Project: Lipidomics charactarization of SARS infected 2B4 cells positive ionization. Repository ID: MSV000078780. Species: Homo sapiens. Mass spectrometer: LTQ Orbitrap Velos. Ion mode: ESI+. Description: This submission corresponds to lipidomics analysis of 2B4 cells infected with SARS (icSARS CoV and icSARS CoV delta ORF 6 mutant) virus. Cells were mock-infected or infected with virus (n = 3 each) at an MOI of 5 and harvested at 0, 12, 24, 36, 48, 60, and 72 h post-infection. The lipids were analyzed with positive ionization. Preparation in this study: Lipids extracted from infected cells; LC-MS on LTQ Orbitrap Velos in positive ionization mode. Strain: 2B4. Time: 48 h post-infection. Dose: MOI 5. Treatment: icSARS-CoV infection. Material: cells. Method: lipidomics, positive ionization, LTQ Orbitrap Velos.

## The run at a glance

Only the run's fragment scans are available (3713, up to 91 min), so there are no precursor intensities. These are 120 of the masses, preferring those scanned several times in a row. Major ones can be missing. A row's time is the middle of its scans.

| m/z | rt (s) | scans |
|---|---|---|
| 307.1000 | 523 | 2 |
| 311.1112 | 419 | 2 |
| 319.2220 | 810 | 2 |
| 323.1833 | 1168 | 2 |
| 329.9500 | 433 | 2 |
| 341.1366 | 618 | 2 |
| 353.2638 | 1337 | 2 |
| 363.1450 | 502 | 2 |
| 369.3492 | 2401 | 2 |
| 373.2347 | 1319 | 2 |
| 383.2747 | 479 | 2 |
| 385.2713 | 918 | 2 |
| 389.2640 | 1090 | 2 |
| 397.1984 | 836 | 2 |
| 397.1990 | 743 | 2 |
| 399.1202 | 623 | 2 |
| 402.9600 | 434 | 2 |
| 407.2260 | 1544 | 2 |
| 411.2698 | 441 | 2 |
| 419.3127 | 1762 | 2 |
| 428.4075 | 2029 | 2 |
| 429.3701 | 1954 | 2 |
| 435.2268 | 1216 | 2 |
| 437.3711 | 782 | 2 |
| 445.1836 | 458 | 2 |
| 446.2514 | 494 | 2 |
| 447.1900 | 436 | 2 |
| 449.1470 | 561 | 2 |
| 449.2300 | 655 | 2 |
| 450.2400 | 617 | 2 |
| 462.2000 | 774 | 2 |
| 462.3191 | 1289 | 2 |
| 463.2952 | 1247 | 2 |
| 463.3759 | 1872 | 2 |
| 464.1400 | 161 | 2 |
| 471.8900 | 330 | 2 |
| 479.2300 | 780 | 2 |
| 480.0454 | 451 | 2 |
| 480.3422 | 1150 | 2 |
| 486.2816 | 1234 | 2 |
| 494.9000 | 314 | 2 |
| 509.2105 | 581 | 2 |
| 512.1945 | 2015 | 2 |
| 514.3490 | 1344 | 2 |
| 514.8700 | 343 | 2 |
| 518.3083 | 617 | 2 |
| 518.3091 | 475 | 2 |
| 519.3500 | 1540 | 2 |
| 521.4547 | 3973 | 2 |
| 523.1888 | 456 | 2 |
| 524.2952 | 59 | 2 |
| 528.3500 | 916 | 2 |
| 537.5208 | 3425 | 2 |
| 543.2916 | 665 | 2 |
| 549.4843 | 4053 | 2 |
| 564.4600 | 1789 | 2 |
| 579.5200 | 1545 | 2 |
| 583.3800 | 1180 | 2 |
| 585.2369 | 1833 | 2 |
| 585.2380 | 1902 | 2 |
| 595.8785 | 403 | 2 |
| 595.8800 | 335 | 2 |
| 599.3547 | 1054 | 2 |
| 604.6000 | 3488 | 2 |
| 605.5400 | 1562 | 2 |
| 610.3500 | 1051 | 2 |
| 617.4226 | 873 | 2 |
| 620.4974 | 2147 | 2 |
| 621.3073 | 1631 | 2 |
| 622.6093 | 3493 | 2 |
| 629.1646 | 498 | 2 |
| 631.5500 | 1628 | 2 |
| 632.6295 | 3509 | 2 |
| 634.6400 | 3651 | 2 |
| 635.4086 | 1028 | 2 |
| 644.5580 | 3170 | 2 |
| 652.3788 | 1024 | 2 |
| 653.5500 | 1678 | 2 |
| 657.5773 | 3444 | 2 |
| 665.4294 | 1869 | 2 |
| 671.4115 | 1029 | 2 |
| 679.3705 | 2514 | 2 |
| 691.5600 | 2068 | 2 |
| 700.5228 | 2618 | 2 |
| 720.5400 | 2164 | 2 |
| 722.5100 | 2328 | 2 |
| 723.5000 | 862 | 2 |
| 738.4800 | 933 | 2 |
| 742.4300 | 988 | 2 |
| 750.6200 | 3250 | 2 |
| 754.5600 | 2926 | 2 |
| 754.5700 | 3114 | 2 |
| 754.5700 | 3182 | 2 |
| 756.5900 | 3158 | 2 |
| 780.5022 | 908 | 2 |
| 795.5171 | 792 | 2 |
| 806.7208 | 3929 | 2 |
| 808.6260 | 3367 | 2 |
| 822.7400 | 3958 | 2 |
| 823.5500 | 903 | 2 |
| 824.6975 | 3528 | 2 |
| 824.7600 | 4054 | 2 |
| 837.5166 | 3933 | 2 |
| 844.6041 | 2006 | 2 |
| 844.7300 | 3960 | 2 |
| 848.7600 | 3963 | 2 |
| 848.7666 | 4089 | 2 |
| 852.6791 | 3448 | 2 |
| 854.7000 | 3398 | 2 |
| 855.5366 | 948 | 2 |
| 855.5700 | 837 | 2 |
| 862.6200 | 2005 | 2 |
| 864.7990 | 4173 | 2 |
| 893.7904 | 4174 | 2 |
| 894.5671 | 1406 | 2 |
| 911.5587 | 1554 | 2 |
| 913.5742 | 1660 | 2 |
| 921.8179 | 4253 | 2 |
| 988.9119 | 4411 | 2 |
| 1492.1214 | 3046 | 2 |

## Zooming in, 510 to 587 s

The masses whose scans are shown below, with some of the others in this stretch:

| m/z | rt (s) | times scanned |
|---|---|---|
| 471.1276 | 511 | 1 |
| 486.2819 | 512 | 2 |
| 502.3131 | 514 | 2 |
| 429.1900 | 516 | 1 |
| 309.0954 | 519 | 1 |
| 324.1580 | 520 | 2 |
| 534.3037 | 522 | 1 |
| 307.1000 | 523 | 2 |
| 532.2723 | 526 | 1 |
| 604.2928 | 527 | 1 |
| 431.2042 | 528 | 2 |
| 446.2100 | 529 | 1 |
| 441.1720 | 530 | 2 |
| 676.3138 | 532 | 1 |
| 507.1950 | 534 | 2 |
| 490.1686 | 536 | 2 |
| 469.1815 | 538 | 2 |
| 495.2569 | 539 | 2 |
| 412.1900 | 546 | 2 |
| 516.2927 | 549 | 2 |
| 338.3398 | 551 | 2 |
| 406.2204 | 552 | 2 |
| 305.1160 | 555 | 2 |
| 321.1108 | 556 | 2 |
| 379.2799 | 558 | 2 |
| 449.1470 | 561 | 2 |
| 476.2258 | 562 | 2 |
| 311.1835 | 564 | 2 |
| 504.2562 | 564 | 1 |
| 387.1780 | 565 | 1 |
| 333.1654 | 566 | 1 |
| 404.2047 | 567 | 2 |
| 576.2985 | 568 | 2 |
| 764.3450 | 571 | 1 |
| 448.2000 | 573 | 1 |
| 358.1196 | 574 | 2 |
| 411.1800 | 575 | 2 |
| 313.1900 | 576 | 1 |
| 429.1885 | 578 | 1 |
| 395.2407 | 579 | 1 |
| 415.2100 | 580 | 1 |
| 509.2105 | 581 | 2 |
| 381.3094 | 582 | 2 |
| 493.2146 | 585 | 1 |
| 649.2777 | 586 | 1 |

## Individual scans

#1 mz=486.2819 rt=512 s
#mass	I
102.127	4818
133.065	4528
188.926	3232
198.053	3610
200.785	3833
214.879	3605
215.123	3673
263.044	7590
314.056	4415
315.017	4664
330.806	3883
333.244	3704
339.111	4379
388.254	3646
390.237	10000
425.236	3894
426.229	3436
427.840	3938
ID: Best ion formula, uncertain: C28H40NO6+.

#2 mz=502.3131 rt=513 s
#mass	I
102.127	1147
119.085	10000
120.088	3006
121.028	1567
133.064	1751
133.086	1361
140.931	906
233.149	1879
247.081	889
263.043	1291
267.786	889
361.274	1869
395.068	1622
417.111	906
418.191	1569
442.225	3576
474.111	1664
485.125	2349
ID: Fragments with one fitting formula: 133.086 C6H13O3+, 119.085 C9H11+, 102.127 C6H16N+. Formula: undetermined. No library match.

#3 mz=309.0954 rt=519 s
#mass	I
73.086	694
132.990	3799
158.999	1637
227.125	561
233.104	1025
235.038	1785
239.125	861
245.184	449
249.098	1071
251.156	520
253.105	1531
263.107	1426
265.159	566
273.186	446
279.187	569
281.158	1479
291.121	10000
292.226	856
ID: Best ion formula, uncertain: C15H17O7+. A better scan would help confirm this. Some main peaks are unassigned, so the spectrum may be mixed.

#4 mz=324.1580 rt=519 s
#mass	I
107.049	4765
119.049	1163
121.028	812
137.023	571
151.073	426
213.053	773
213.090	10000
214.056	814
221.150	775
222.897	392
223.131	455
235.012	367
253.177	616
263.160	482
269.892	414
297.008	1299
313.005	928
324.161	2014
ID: Ion C20H22NO3+, likely [M+NH4]+ of C20H18O3; structure open. Confidence 0.85.
Peak formulas, by exact mass:
  m/z 324.161 C20H22NO3+ (precursor)
  m/z 213.090 C14H13O2+ (loss of C6H9NO)
  m/z 213.053 C13H9O3+ (loss of C7H13N)
  m/z 137.023 C7H5O3+ (loss of C13H17N)
  m/z 121.028 C7H5O2+
  m/z 119.049 C8H7O+
  m/z 107.049 C7H7O+

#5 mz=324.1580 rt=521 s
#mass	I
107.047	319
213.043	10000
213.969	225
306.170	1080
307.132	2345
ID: Best ion formula, uncertain: C20H22NO3+. A better scan would help confirm this.

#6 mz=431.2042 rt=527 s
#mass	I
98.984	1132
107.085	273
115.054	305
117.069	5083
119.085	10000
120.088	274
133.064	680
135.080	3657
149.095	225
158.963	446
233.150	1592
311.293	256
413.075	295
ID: Best ion formula, uncertain: C24H31O7+. Confidence 0.63.
Peak formulas, by exact mass:
  m/z 135.080 C9H11O+
  m/z 133.064 C9H9O+
  m/z 119.085 C9H11+
  m/z 117.069 C9H9+

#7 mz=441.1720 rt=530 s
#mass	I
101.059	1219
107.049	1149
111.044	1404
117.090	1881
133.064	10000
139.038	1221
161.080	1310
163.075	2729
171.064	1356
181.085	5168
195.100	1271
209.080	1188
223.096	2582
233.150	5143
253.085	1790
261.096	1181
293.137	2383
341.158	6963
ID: Best ion formula, uncertain: C21H29O10+. A better scan would help confirm this. Confidence 0.63.
Peak formulas, by exact mass:
  m/z 341.158 C17H25O7+ (loss of C4H4O3)
  m/z 293.137 C16H21O5+ (loss of C5H8O5)
  m/z 261.096 C11H17O7+ (loss of C10H12O3)
  m/z 223.096 C12H15O4+
  m/z 209.080 C11H13O4+
  m/z 195.100 C11H15O3+
  m/z 181.085 C10H13O3+
  m/z 171.064 C8H11O4+
  m/z 163.075 C10H11O2+
  m/z 161.080 C7H13O4+
  m/z 139.038 C7H7O3+
  m/z 133.064 C9H9O+
  m/z 117.090 C6H13O2+
  m/z 111.044 C6H7O2+
  m/z 107.049 C7H7O+
  m/z 101.059 C5H9O2+
Ranked candidates for C21H28O10 [M+H]+:
  Picrodendrin A, COC(CO)=C1CC2(OC1=O)C1OC1C1(O)C3C(=O)OC(C(OC)C21C)C3(O)C(C)C 0.24
  none of these 0.76

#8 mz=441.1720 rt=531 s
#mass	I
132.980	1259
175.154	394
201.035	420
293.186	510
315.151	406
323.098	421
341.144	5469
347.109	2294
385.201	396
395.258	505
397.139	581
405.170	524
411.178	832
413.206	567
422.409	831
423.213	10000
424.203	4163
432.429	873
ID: Best ion formula, uncertain: C21H29O10+. A better scan would help confirm this. Some main peaks are unassigned, so the spectrum may be mixed.

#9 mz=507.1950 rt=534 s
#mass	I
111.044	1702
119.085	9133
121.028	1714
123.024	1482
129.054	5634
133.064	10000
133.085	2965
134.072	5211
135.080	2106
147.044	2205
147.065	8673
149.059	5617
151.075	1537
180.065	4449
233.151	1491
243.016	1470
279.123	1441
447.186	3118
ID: Fragments with one fitting formula: 147.065 C6H11O4+, 135.080 C9H11O+, 133.085 C6H13O3+, 129.054 C6H9O3+, 119.085 C9H11+, 111.044 C6H7O2+. Commonly read as 133.085 (polyethylene glycol unit), though other structures fit. Formula: undetermined. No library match.

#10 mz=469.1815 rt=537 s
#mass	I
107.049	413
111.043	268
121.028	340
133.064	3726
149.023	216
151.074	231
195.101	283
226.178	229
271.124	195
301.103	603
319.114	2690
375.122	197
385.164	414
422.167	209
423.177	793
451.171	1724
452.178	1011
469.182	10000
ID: Best ion formula, uncertain: C24H30NaO8+. A better scan would help confirm this. Confidence 0.70.
Peak formulas, by exact mass:
  m/z 469.182 C24H30NaO8+ (precursor)
  m/z 452.178 C24H29NaO7+•
  m/z 451.171 C24H28NaO7+ (loss of H2O)
  m/z 423.177 C23H28NaO6+ (loss of CH2O2)
  m/z 385.164 C22H25O6+ (loss of C2H5NaO2)
  m/z 319.114 C15H20NaO6+ (loss of C9H10O2)
  m/z 301.103 C15H18NaO5+ (loss of C9H12O3)
  m/z 195.101 C11H15O3+
  m/z 151.074 C9H11O2+
  m/z 149.023 C8H5O3+
  m/z 133.064 C9H9O+
  m/z 121.028 C7H5O2+
  m/z 111.043 C6H7O2+
  m/z 107.049 C7H7O+

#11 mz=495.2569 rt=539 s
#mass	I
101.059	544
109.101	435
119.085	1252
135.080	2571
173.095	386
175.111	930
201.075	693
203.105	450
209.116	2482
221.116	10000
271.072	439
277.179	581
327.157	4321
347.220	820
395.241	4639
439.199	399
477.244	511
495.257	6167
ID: Fragments with one fitting formula: 135.080 C9H11O+, 119.085 C9H11+, 101.059 C5H9O2+. Candidate ion formulas, none certain: C27H35N4O5+, score 0.31. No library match.

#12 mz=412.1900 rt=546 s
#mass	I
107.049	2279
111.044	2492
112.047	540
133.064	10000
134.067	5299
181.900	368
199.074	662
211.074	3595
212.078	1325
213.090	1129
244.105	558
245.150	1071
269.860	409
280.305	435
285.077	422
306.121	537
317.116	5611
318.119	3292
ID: Fragments with one fitting formula: 111.044 C6H7O2+, 107.049 C7H7O+. Formula: undetermined. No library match.

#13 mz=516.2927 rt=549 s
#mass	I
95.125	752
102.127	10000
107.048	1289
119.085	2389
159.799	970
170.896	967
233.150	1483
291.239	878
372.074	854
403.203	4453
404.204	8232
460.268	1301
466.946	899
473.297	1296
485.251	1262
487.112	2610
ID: Losses from the precursor: CH5N to 485.251. Fragments with one fitting formula: 119.085 C9H11+, 102.127 C6H16N+. Formula: undetermined. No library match.

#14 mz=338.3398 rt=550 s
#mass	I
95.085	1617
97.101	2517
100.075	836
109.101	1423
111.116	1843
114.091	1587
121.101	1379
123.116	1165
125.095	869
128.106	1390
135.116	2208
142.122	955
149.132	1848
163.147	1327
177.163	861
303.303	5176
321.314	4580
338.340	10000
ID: Ion C22H44NO+, likely [M+H]+ of C22H43NO; structure open. Confidence 0.97. Class: Fatty Acyls.
Peak formulas, by exact mass:
  m/z 338.340 C22H44NO+ (precursor)
  m/z 321.314 C22H41O+ (loss of NH3)
  m/z 303.303 C22H39+ (loss of H2O + NH3)
  m/z 177.163 C13H21+
  m/z 163.147 C12H19+
  m/z 149.132 C11H17+
  m/z 142.122 C8H16NO+ (loss of C14H28)
  m/z 135.116 C10H15+
  m/z 128.106 C7H14NO+
  m/z 125.095 C8H13O+
  m/z 123.116 C9H15+
  m/z 121.101 C9H13+
  m/z 114.091 C6H12NO+
  m/z 111.116 C8H15+
  m/z 109.101 C8H13+
  m/z 100.075 C5H10NO+
  m/z 97.101 C7H13+
  m/z 95.085 C7H11+

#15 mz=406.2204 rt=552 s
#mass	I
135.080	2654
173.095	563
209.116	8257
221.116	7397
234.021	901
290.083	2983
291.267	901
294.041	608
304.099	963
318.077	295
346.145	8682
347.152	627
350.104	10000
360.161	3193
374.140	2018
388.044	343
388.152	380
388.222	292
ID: The ion is C22H32NO6+.

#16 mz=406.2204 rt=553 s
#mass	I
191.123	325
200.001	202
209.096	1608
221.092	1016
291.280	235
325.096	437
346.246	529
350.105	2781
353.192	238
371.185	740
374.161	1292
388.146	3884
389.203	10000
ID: The ion is C22H32NO6+. A better scan would help confirm this. Some main peaks are unassigned, so the spectrum may be mixed.

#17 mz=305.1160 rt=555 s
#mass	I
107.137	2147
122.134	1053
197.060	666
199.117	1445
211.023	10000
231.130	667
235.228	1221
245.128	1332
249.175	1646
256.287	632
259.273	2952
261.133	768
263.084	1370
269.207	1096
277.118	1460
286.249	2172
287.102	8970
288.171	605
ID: Best ion formula, uncertain: C20H17O3+. A better scan would help confirm this. Some main peaks are unassigned, so the spectrum may be mixed.

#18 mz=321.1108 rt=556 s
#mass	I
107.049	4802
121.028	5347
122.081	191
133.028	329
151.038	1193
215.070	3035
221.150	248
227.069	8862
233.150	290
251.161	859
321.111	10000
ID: Ion C20H17O4+, likely [M+H]+ of C20H16O4; structure open. Confidence 0.89.
Peak formulas, by exact mass:
  m/z 321.111 C20H17O4+ (precursor)
  m/z 227.069 C14H11O3+ (loss of C6H6O)
  m/z 215.070 C13H11O3+ (loss of C7H6O)
  m/z 151.038 C8H7O3+ (loss of C12H10O)
  m/z 121.028 C7H5O2+
  m/z 107.049 C7H7O+

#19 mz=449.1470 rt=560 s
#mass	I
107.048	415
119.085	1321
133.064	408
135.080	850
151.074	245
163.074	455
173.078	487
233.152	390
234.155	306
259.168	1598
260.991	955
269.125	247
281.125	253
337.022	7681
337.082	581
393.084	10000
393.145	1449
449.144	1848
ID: Losses from the precursor: C4H8 to 393.084. Fragments with one fitting formula: 135.080 C9H11O+, 119.085 C9H11+. Candidate ion formulas, none certain: C20H25N4O6S+, score 0.22. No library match.

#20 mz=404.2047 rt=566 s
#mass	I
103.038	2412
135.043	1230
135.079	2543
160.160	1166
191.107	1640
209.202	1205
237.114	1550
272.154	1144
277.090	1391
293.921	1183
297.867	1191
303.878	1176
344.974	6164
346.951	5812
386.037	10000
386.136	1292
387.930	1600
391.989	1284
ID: Best ion formula, uncertain: C22H30NO6+. A better scan would help confirm this.

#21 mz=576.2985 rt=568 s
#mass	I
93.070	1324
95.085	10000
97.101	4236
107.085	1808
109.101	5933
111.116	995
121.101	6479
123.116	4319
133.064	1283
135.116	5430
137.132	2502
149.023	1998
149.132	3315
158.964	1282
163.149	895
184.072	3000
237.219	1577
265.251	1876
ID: Candidate ion formulas, none certain: C27H46NO12+, score 0.79. If right, neutral C27H42O12, [M+NH4]+. If C27H46NO12+: peaks explained: 265.251 C18H33O+, 237.219 C16H29O+, 149.132 C11H17+, 149.023 C8H5O3+, 137.132 C10H17+, 135.116 C10H15+, 133.064 C9H9O+, 123.116 C9H15+, 121.101 C9H13+, 111.116 C8H15+, 109.101 C8H13+, 107.085 C8H11+, 97.101 C7H13+, 95.085 C7H11+, 93.070 C7H9+. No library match.

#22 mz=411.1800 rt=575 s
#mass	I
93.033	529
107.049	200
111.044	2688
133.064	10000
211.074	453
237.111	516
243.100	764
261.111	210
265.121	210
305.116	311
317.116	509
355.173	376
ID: Best ion formula, uncertain: C24H27O6+. A better scan would help confirm this. Confidence 0.68.
Peak formulas, by exact mass:
  m/z 317.116 C21H17O3+
  m/z 243.100 C15H15O3+ (loss of C9H12O3)
  m/z 237.111 C13H17O4+ (loss of C11H10O2)
  m/z 211.074 C14H11O2+
  m/z 133.064 C9H9O+
  m/z 111.044 C6H7O2+
  m/z 93.033 C6H5O+
Ranked candidates for C24H26O6 [M+H]+:
  CCc1ccc(C(=O)OC2COC3C(OC(=O)c4ccc(CC)cc4)COC23)cc1 0.31
  none of these 0.69

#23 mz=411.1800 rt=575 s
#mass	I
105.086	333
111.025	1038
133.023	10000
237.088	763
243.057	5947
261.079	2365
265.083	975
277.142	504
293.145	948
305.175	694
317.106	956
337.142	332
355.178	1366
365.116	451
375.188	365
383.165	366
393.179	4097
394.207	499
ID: Best ion formula, uncertain: C24H27O6+. A better scan would help confirm this. Some main peaks are unassigned, so the spectrum may be mixed.

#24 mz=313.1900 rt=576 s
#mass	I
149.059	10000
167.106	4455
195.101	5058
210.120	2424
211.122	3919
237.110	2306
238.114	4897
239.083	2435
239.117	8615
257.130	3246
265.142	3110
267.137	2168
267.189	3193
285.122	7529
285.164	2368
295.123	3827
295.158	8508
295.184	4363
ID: Formula: undetermined. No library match.

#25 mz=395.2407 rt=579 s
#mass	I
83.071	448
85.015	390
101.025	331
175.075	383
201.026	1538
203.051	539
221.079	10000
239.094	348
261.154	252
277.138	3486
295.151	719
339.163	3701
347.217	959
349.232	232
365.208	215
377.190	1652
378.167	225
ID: Best ion formula, uncertain: C22H35O6+. This ion alone may not settle the call. Some main peaks are unassigned, so the spectrum may be mixed.

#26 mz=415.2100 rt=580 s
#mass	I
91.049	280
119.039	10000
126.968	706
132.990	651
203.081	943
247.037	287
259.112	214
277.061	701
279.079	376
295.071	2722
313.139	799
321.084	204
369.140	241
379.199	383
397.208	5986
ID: Best ion formula, uncertain: C24H31O6+. A better scan would help confirm this. Some main peaks are unassigned, so the spectrum may be mixed.

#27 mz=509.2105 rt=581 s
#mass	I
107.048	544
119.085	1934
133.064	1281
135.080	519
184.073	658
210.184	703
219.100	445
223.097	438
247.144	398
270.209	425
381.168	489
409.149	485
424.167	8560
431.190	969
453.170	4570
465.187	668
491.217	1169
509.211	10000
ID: Fragments with one fitting formula: 135.080 C9H11O+, 119.085 C9H11+, 107.048 C7H7O+. Formula: undetermined. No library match.

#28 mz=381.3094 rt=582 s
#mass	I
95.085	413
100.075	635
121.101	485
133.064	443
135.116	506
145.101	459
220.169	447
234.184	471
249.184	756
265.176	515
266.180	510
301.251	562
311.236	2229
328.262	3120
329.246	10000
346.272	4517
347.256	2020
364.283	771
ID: Losses from the precursor: H2O + NH3 to 346.272. Candidate ion formulas, none certain: C22H41N2O3+, score 0.60. If right, neutral C22H40N2O3, [M+H]+. If C22H41N2O3+: peaks explained: 364.283 C22H38NO3+, 346.272 C22H36NO2+, 328.262 C22H34NO+, 301.251 C21H33O+, 249.184 C16H25O2+, 234.184 C15H24NO+, 220.169 C14H22NO+, 145.101 C11H13+, 135.116 C10H15+, 133.064 C9H9O+, 121.101 C9H13+, 100.075 C5H10NO+, 95.085 C7H11+. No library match.

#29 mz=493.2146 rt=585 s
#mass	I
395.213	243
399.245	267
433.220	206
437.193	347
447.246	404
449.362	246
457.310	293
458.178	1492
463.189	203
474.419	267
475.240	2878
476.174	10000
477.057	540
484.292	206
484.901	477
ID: Best ion formula, uncertain: C24H33N2O9+. A better scan would help confirm this. Some main peaks are unassigned, so the spectrum may be mixed.

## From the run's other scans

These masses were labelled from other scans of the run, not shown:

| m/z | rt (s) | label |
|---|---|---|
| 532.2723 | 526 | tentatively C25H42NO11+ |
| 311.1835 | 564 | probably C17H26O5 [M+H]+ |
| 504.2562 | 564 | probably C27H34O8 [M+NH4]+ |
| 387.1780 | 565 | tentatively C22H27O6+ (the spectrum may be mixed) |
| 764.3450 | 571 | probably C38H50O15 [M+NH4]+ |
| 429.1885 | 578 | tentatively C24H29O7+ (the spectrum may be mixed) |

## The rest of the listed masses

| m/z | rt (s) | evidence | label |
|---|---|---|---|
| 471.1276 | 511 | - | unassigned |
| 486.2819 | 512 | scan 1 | tentatively C28H40NO6+ |
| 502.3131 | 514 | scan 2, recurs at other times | unassigned (perhaps background, or a peak's tail) |
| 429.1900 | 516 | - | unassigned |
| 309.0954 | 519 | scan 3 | tentatively C15H17O7+ (the spectrum may be mixed) |
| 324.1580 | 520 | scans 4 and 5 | probably C20H18O3 [M+NH4]+ |
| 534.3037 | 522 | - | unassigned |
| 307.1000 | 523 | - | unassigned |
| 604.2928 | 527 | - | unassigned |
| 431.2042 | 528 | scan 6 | tentatively C24H31O7+ |
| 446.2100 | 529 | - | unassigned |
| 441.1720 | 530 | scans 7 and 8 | tentatively C21H29O10+ |
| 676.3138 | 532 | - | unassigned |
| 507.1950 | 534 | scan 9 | unassigned |
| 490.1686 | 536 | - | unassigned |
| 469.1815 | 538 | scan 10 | tentatively C24H30NaO8+ |
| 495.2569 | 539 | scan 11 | unassigned |
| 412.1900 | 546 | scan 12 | unassigned |
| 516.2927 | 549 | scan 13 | unassigned |
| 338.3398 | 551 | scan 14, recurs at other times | probably C22H43NO [M+H]+ (perhaps background, or a peak's tail) |
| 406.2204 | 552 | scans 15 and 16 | probably C22H32NO6+ |
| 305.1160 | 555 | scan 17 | tentatively C20H17O3+ (the spectrum may be mixed) |
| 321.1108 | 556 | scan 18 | probably C20H16O4 [M+H]+ |
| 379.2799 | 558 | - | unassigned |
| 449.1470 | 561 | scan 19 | unassigned |
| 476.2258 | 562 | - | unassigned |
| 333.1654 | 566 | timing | probably [M+Na]+ of the molecule that gives 311.1835 (C17H26O5) |
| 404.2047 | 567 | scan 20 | tentatively C22H30NO6+ |
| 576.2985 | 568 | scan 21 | unassigned |
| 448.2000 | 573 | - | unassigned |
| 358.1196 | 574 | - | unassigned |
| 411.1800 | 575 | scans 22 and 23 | tentatively C24H27O6+ |
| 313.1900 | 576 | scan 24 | unassigned |
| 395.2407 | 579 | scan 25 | tentatively C22H35O6+ (the spectrum may be mixed) |
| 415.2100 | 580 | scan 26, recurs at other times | tentatively C24H31O6+ (the spectrum may be mixed) (perhaps background, or a peak's tail) |
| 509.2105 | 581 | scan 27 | unassigned |
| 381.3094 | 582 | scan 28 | unassigned |
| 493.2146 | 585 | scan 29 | tentatively C24H33N2O9+ (the spectrum may be mixed) |
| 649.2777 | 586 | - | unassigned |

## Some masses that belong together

- At 564 s, 2 masses probably come from one molecule, C17H26O5: 311.1835 [M+H]+ and 333.1654 [M+Na]+.